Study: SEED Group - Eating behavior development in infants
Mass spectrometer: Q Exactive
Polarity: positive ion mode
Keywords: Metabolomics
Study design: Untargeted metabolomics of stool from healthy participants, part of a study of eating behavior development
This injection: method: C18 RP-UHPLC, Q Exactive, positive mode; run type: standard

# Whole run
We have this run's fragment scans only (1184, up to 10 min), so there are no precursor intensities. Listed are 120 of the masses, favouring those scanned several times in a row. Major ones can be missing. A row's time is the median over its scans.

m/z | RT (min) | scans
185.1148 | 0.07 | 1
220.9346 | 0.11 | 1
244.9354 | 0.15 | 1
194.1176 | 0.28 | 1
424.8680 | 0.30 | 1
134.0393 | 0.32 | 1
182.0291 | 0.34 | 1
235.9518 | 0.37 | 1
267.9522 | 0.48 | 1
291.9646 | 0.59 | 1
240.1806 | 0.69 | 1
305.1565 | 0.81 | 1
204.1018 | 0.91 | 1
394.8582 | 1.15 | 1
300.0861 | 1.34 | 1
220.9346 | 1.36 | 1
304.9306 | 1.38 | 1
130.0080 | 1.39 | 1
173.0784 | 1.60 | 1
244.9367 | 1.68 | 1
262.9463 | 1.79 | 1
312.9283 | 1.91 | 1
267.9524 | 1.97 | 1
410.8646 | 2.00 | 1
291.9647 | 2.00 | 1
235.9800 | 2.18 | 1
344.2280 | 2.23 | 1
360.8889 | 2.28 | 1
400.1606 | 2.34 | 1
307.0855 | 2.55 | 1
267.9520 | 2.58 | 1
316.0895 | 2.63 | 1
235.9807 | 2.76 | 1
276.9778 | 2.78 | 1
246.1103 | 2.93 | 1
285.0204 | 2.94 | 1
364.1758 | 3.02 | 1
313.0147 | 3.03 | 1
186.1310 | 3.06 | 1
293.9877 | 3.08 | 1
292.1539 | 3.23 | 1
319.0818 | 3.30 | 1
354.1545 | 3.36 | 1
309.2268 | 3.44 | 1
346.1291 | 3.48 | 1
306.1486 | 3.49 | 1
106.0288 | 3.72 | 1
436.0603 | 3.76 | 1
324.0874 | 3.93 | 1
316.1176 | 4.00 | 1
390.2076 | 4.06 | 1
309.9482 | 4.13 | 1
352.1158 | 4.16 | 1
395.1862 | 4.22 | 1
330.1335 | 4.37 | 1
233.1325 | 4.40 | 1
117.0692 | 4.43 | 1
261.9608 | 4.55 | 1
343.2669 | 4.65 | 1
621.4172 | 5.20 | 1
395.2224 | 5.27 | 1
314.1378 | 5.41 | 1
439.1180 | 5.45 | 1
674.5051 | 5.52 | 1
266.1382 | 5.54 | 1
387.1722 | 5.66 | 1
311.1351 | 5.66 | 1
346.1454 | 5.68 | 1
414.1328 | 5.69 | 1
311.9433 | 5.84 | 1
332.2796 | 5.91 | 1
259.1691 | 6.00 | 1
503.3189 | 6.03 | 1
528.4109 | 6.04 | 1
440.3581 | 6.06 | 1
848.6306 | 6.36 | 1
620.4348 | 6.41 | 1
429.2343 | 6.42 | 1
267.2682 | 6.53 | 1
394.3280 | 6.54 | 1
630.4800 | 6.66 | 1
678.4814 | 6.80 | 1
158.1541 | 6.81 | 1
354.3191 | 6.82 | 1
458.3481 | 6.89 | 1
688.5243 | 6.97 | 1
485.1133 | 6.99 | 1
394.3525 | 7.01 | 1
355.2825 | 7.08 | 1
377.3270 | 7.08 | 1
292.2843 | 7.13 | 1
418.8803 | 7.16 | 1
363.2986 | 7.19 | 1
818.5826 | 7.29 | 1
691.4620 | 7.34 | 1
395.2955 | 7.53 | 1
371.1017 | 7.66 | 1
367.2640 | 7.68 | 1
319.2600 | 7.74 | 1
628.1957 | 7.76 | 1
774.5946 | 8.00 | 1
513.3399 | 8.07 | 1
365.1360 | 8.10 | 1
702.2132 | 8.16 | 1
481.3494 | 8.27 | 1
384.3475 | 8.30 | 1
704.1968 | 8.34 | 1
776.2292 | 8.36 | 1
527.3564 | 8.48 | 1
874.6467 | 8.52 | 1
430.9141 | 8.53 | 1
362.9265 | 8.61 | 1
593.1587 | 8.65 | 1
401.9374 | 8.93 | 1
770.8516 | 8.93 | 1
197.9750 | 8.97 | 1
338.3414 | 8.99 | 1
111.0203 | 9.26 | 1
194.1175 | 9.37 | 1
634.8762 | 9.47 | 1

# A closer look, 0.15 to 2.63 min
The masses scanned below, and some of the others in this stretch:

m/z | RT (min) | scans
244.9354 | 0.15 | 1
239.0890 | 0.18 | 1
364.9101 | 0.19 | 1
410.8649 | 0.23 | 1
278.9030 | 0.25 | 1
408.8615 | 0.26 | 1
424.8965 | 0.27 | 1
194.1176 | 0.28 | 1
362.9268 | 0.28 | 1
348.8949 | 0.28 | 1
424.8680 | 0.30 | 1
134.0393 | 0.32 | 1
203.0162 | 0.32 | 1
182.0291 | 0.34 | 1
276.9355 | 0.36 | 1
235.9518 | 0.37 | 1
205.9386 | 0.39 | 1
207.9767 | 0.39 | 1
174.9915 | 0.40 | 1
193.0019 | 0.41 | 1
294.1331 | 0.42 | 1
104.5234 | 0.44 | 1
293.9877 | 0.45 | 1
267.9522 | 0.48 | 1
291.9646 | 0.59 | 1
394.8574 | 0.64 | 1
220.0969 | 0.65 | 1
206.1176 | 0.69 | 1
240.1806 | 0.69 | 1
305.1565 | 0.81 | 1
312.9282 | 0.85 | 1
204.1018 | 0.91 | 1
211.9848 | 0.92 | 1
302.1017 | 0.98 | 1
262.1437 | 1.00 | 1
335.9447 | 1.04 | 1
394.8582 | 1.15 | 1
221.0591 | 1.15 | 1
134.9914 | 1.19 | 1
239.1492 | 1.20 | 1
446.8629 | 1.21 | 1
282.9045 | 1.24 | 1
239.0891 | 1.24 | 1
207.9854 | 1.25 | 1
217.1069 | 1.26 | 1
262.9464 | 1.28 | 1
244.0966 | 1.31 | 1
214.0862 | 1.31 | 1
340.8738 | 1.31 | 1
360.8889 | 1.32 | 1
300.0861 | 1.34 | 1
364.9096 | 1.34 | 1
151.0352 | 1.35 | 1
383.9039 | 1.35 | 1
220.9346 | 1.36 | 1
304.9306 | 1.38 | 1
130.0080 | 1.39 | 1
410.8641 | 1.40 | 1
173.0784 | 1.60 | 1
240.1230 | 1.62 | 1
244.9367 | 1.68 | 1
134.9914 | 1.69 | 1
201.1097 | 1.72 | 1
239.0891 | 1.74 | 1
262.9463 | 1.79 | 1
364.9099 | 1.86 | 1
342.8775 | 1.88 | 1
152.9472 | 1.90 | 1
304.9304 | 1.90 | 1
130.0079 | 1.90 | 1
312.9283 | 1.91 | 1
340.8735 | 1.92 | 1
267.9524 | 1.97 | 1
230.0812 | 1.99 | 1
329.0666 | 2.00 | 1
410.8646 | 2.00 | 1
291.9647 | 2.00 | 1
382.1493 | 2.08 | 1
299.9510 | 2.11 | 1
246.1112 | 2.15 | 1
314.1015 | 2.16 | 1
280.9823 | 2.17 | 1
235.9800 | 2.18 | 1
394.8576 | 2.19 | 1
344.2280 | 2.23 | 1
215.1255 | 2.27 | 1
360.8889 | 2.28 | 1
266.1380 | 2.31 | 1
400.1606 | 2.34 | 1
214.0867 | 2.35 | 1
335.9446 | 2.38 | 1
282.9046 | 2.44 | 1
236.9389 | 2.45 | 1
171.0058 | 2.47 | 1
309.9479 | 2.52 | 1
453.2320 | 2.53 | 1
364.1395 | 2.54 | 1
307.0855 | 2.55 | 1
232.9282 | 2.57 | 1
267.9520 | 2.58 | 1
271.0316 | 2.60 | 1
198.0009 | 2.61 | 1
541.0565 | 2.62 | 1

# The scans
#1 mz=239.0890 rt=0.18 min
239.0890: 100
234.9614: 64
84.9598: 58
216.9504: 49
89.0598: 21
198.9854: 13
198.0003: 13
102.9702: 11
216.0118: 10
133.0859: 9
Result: Likely calcium adduct ion: CaC10H19N2S+.

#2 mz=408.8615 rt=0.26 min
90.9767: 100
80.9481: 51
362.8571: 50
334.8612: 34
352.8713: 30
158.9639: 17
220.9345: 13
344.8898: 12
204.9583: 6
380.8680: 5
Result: Neutral losses: CH2O2 to 362.8571, C2H2O3 to 334.8612.

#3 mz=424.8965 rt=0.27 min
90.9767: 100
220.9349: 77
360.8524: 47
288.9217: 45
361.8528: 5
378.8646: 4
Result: Reads as inorganic or metal-containing ion.

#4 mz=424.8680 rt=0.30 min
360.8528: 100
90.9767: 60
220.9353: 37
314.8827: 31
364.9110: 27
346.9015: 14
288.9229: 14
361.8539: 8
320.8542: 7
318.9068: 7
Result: Reads as inorganic or metal-containing ion.

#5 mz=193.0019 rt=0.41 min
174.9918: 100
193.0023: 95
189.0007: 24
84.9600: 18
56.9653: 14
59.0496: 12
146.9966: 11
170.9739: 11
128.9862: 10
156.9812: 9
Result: Neutral losses: H2O to 174.9918, CH2O2 to 146.9966.

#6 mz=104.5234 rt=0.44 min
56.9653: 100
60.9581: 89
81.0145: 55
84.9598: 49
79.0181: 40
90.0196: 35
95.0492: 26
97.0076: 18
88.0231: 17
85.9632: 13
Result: Unknown.

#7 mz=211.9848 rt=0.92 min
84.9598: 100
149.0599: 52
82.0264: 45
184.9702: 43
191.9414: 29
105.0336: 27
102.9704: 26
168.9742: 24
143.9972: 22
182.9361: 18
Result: Reads as inorganic or metal-containing ion.

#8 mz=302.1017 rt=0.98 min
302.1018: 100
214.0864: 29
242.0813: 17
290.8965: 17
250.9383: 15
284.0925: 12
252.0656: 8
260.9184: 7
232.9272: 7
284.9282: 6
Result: Neutral losses: H2O to 284.0925, C2H4O2 to 242.0813.

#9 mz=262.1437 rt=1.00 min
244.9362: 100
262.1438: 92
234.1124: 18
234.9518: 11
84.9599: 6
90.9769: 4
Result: Ion formula probably C15H20NO3+. Some main peaks are unassigned, so the spectrum may be mixed.

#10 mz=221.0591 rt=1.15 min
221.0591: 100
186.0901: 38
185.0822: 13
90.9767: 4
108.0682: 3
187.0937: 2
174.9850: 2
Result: C10H10ClN4+; most likely C10H9ClN4 as [M+H]+. No structure assigned.
Peak assignments: 185.0822 C10H9N4+ | 221.0591 precursor
Ranked candidates for C10H9ClN4 [M+H]+: 4-N-(6-chloropyridazin-3-yl)benzene-1,4-diamine, Nc1ccc(Nc2ccc(Cl)nn2)cc1: 16% | 4-N-(5-chloropyrimidin-2-yl)benzene-1,4-diamine, Nc1ccc(Nc2ncc(Cl)cn2)cc1: 4% | Nc1ccc(Nc2nccc(Cl)n2)cc1 (in silico): 3% | not listed: 77%

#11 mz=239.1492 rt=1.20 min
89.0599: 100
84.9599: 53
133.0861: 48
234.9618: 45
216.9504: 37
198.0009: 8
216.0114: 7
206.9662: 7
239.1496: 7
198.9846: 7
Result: Likely pentaethylene glycol, OCCOCCOCCOCCOCCO (C10H22O6, [M+H]+). Likely class: Organooxygen compounds.
Peak assignments: 89.0599 C4H9O2+ (*CCOCCO) | 133.0861 C6H13O3+ (*CCOCCOCCO) | 239.1496 precursor
Ranked candidates for C10H22O6 [M+H]+: pentaethylene glycol, OCCOCCOCCOCCOCCO: 85% | not listed: 15%

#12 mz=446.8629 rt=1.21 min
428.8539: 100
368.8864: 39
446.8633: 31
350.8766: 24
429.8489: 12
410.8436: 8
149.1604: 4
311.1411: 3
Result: Reads as inorganic or metal-containing ion.

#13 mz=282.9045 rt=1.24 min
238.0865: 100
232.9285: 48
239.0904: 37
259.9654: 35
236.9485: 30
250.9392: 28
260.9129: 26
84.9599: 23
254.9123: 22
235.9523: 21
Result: Reads as inorganic or metal-containing ion.

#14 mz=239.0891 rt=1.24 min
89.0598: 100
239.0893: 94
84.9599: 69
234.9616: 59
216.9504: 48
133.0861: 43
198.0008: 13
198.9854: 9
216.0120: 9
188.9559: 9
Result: Likely calcium adduct ion: CaC10H19N2S+.

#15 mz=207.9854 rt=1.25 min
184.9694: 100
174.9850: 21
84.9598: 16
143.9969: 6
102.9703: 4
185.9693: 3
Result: Reads as inorganic or metal-containing ion.

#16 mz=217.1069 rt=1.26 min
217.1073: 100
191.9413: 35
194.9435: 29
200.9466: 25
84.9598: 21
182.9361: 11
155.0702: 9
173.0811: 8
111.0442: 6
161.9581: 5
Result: Reads as inorganic or metal-containing ion. A better scan would help confirm this.

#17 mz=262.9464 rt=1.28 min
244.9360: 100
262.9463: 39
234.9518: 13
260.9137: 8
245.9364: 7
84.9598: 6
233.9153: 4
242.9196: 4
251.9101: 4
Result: Reads as inorganic or metal-containing ion.

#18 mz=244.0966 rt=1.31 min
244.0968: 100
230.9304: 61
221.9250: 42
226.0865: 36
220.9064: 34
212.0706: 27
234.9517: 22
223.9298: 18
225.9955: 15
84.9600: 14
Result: Ion formula probably C14H14NO3+. Some main peaks are unassigned, so the spectrum may be mixed.

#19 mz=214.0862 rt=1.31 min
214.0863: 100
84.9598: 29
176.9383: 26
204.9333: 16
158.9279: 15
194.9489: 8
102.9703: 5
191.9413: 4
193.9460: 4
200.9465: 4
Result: Ion formula probably C13H12NO2+. This ion alone may not settle the call.

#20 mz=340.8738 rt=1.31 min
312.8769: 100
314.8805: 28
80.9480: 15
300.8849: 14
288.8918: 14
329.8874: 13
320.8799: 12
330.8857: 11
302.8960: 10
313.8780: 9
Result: Reads as inorganic or metal-containing ion.

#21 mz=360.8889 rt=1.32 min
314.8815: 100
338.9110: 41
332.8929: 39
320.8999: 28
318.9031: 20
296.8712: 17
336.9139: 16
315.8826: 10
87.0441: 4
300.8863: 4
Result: Reads as inorganic or metal-containing ion.

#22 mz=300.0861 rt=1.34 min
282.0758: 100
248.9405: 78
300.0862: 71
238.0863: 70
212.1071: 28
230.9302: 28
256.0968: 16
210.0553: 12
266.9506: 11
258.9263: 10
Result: C16H14NO5+; most likely C16H13NO5 as [M+H]+. No structure assigned.
Peak assignments: 210.0553 C13H8NO2+ | 212.1071 C14H14NO+ | 238.0863 C15H12NO2+ | 256.0968 C15H14NO3+ | 282.0758 C16H12NO4+ | 300.0862 precursor

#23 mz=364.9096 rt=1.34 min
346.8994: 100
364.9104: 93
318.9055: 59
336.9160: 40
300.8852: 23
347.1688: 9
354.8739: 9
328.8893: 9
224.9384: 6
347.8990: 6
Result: Reads as inorganic or metal-containing ion.

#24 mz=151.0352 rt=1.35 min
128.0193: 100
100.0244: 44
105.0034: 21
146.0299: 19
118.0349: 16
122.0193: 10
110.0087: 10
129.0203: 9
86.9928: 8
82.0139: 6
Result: Likely magnesium adduct ion: MgC5H7N2O2+. A better scan would help confirm this.

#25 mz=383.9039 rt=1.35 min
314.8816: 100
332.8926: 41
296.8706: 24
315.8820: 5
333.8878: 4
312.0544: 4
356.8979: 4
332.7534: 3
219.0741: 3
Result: Reads as inorganic or metal-containing ion.

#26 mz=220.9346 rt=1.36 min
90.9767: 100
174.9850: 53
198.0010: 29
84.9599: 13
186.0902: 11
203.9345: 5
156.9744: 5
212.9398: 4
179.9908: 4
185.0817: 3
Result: Reads as inorganic or metal-containing ion.

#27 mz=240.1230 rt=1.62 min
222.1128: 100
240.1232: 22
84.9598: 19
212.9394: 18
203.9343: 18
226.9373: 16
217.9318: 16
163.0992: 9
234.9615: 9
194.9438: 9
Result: Ion formula probably C12H18NO4+. The call may need more than this one scan.
Peak assignments: 222.1128 C12H16NO3+ | 240.1232 precursor
Ranked candidates for C12H17NO4 [M+H]+: CC(CO)NC(Cc1ccc(O)cc1)C(=O)O: 8% | 3-(4-hydroxyphenyl)-2-(2-hydroxypropylamino)propanoic acid, CC(O)CNC(Cc1ccc(O)cc1)C(=O)O: 3% | not listed: 89%

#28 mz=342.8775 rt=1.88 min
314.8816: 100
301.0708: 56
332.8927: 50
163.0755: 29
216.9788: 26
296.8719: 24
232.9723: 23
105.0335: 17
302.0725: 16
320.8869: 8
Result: Reads as inorganic or metal-containing ion.

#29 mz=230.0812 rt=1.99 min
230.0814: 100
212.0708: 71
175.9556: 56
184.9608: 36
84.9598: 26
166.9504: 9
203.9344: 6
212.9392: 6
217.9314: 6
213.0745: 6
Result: Ion formula probably C13H12NO3+. The call may need more than this one scan.

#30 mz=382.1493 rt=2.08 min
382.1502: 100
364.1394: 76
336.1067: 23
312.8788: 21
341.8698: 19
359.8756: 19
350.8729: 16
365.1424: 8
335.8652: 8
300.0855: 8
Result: Neutral losses: H2O to 364.1394, C2H6O to 336.1067. Ranked ion formulas (unconfirmed): C18H24NO8+, score 0.55. Top candidate: [M+H]+ of C18H23NO8. Assuming C18H24NO8+: assigned ions: 364.1394 C18H22NO7+, 336.1067 C16H18NO7+, 300.0855 C16H14NO5+.

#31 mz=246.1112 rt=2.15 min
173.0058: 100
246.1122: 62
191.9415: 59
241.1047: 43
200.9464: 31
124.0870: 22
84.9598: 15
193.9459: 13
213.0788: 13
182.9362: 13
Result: Ion formula probably C12H17NNaO3+. This ion alone may not settle the call. Some main peaks are unassigned, so the spectrum may be mixed.

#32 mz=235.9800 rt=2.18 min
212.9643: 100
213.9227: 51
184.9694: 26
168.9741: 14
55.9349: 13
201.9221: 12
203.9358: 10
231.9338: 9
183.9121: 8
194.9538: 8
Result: Reads as inorganic or metal-containing ion.

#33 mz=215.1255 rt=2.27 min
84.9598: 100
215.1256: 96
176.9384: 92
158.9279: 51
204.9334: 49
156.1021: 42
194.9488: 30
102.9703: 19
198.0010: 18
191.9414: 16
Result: Reads as inorganic or metal-containing ion.

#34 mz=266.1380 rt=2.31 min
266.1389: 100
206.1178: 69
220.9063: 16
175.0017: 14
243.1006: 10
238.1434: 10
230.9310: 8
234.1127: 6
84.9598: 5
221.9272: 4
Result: C12H21NNaO4+; most likely C12H21NO4 as [M+Na]+. No structure assigned. Likely class: Carboxylic acids and derivatives. This ion alone may not settle the call.
Peak assignments: 206.1178 C12H16NO2+ | 238.1434 C11H21NNaO3+ | 266.1389 precursor

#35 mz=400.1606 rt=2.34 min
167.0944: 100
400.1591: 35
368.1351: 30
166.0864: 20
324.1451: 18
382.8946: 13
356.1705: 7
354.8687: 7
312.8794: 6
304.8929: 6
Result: Neutral losses: CH4O to 368.1351.

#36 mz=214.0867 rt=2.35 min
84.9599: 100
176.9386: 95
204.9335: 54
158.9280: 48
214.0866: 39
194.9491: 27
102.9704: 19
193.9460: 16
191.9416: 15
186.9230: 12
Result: Ion formula probably C13H12NO2+. A better scan would help confirm this. Some main peaks are unassigned, so the spectrum may be mixed.

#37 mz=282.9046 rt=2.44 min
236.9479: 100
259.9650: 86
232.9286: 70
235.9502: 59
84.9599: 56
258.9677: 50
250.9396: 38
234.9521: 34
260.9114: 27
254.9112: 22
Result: Reads as inorganic or metal-containing ion.

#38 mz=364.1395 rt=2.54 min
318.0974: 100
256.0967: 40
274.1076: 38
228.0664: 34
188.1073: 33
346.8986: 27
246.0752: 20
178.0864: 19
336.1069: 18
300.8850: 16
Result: C18H22NO7+; most likely C18H21NO7 as [M+H]+. No structure assigned.
Peak assignments: 178.0864 C10H12NO2+ | 188.1073 C12H14NO+ | 228.0664 C13H10NO3+ | 246.0752 C13H12NO4+ | 256.0967 C15H14NO3+ | 274.1076 C15H16NO4+ | 318.0974 C16H16NO6+ | 336.1069 C16H18NO7+

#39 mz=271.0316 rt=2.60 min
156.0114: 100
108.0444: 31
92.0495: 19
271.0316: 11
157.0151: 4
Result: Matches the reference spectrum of sulfamethizole. Formula C9H10N4O2S2, ion [M+H]+, structure Nc1ccc(S(=O)(=O)Nc2nnc(C)s2)cc1. Stereochemistry is not determined. Class: Benzenoids > Benzene and substituted derivatives.
Peak assignments: 92.0495 C6H6N+ (*c1ccc(N)cc1) | 108.0444 C6H6NO+ | 156.0114 C6H6NO2S+ (*S(=O)(=O)c1ccc(N)cc1) | 271.0316 precursor

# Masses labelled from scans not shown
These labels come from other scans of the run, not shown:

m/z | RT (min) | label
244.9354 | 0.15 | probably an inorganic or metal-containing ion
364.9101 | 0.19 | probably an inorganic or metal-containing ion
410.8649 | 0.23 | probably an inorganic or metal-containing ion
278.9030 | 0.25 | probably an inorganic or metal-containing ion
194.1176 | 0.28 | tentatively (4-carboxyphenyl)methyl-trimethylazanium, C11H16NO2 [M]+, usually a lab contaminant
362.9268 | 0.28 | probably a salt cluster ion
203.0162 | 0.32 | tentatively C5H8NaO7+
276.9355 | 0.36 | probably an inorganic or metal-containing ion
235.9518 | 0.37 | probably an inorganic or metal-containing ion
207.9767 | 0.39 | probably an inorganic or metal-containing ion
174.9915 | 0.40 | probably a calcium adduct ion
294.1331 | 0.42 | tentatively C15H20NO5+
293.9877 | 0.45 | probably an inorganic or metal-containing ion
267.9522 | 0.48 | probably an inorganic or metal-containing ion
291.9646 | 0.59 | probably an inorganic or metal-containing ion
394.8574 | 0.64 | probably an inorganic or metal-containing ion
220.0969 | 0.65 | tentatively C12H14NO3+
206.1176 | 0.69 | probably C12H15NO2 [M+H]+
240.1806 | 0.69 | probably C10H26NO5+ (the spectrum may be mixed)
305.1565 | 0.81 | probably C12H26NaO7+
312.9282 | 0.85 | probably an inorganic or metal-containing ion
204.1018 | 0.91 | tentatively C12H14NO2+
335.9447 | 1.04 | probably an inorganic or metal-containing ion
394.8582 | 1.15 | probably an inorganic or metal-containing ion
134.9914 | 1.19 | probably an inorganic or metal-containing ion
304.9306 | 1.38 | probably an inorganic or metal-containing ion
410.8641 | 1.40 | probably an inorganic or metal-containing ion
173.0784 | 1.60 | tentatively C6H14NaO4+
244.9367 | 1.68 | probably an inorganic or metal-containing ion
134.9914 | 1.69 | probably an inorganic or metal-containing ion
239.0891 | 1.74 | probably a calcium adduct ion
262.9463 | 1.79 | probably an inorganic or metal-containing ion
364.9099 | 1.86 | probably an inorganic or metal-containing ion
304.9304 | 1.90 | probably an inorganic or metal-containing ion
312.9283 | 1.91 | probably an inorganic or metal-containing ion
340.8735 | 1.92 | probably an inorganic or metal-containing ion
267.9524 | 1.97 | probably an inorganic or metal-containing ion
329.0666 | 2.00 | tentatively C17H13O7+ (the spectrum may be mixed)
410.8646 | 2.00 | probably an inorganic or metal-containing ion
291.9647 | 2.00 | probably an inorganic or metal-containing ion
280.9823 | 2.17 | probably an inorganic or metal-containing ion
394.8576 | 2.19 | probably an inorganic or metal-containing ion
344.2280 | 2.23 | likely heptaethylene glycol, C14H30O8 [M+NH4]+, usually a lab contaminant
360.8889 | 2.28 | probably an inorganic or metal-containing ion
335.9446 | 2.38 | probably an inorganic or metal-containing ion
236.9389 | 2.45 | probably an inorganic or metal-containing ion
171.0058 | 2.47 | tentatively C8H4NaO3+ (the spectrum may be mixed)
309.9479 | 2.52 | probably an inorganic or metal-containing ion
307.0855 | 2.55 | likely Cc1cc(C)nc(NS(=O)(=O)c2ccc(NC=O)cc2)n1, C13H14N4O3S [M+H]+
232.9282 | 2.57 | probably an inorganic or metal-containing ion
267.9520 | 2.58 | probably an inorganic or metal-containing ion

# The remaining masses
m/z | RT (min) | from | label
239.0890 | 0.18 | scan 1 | probably a calcium adduct ion
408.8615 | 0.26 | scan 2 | unknown
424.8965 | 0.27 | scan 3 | probably an inorganic or metal-containing ion
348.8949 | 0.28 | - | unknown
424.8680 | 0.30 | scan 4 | probably an inorganic or metal-containing ion
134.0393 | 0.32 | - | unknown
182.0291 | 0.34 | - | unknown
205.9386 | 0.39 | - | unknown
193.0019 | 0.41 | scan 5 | unknown
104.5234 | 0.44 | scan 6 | unknown
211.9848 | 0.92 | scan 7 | probably an inorganic or metal-containing ion
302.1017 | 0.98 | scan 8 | unknown
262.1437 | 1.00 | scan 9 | tentatively C15H20NO3+ (the spectrum may be mixed)
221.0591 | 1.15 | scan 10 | probably C10H9ClN4 [M+H]+
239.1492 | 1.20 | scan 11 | likely pentaethylene glycol, C10H22O6 [M+H]+, usually a lab contaminant
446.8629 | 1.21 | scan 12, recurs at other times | probably an inorganic or metal-containing ion (perhaps background, or a peak's tail)
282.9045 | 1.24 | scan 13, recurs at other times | probably an inorganic or metal-containing ion (perhaps background, or a peak's tail)
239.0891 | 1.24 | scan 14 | probably a calcium adduct ion
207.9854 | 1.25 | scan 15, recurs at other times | probably an inorganic or metal-containing ion (perhaps background, or a peak's tail)
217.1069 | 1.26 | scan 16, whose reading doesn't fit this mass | unknown
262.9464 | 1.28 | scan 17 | probably an inorganic or metal-containing ion
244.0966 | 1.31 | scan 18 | tentatively C14H14NO3+ (the spectrum may be mixed)
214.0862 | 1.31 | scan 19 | tentatively C13H12NO2+
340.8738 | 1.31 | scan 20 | probably an inorganic or metal-containing ion
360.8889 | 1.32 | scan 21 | probably an inorganic or metal-containing ion
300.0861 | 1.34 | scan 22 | probably C16H13NO5 [M+H]+
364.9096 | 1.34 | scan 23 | probably an inorganic or metal-containing ion
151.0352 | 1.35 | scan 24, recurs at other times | probably a magnesium adduct ion (perhaps background, or a peak's tail)
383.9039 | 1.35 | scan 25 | probably an inorganic or metal-containing ion
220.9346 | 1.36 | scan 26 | probably an inorganic or metal-containing ion
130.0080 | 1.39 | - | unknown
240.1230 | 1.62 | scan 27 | tentatively C12H18NO4+
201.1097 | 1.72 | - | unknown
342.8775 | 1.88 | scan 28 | probably an inorganic or metal-containing ion
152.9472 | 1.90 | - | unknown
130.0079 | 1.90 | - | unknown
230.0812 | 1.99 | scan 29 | tentatively C13H12NO3+
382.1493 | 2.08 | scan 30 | unknown
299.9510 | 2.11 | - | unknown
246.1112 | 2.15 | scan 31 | tentatively C12H17NNaO3+ (the spectrum may be mixed)
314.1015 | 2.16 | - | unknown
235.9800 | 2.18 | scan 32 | probably an inorganic or metal-containing ion
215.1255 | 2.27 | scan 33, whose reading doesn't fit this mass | unknown
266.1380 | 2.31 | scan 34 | probably C12H21NO4 [M+Na]+
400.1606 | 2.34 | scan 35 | unknown
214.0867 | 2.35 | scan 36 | tentatively C13H12NO2+ (the spectrum may be mixed)
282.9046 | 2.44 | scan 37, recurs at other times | probably an inorganic or metal-containing ion (perhaps background, or a peak's tail)
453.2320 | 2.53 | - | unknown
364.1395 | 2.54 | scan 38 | probably C18H21NO7 [M+H]+
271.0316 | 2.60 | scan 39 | putatively sulfamethizole, C9H10N4O2S2 [M+H]+, often an added standard
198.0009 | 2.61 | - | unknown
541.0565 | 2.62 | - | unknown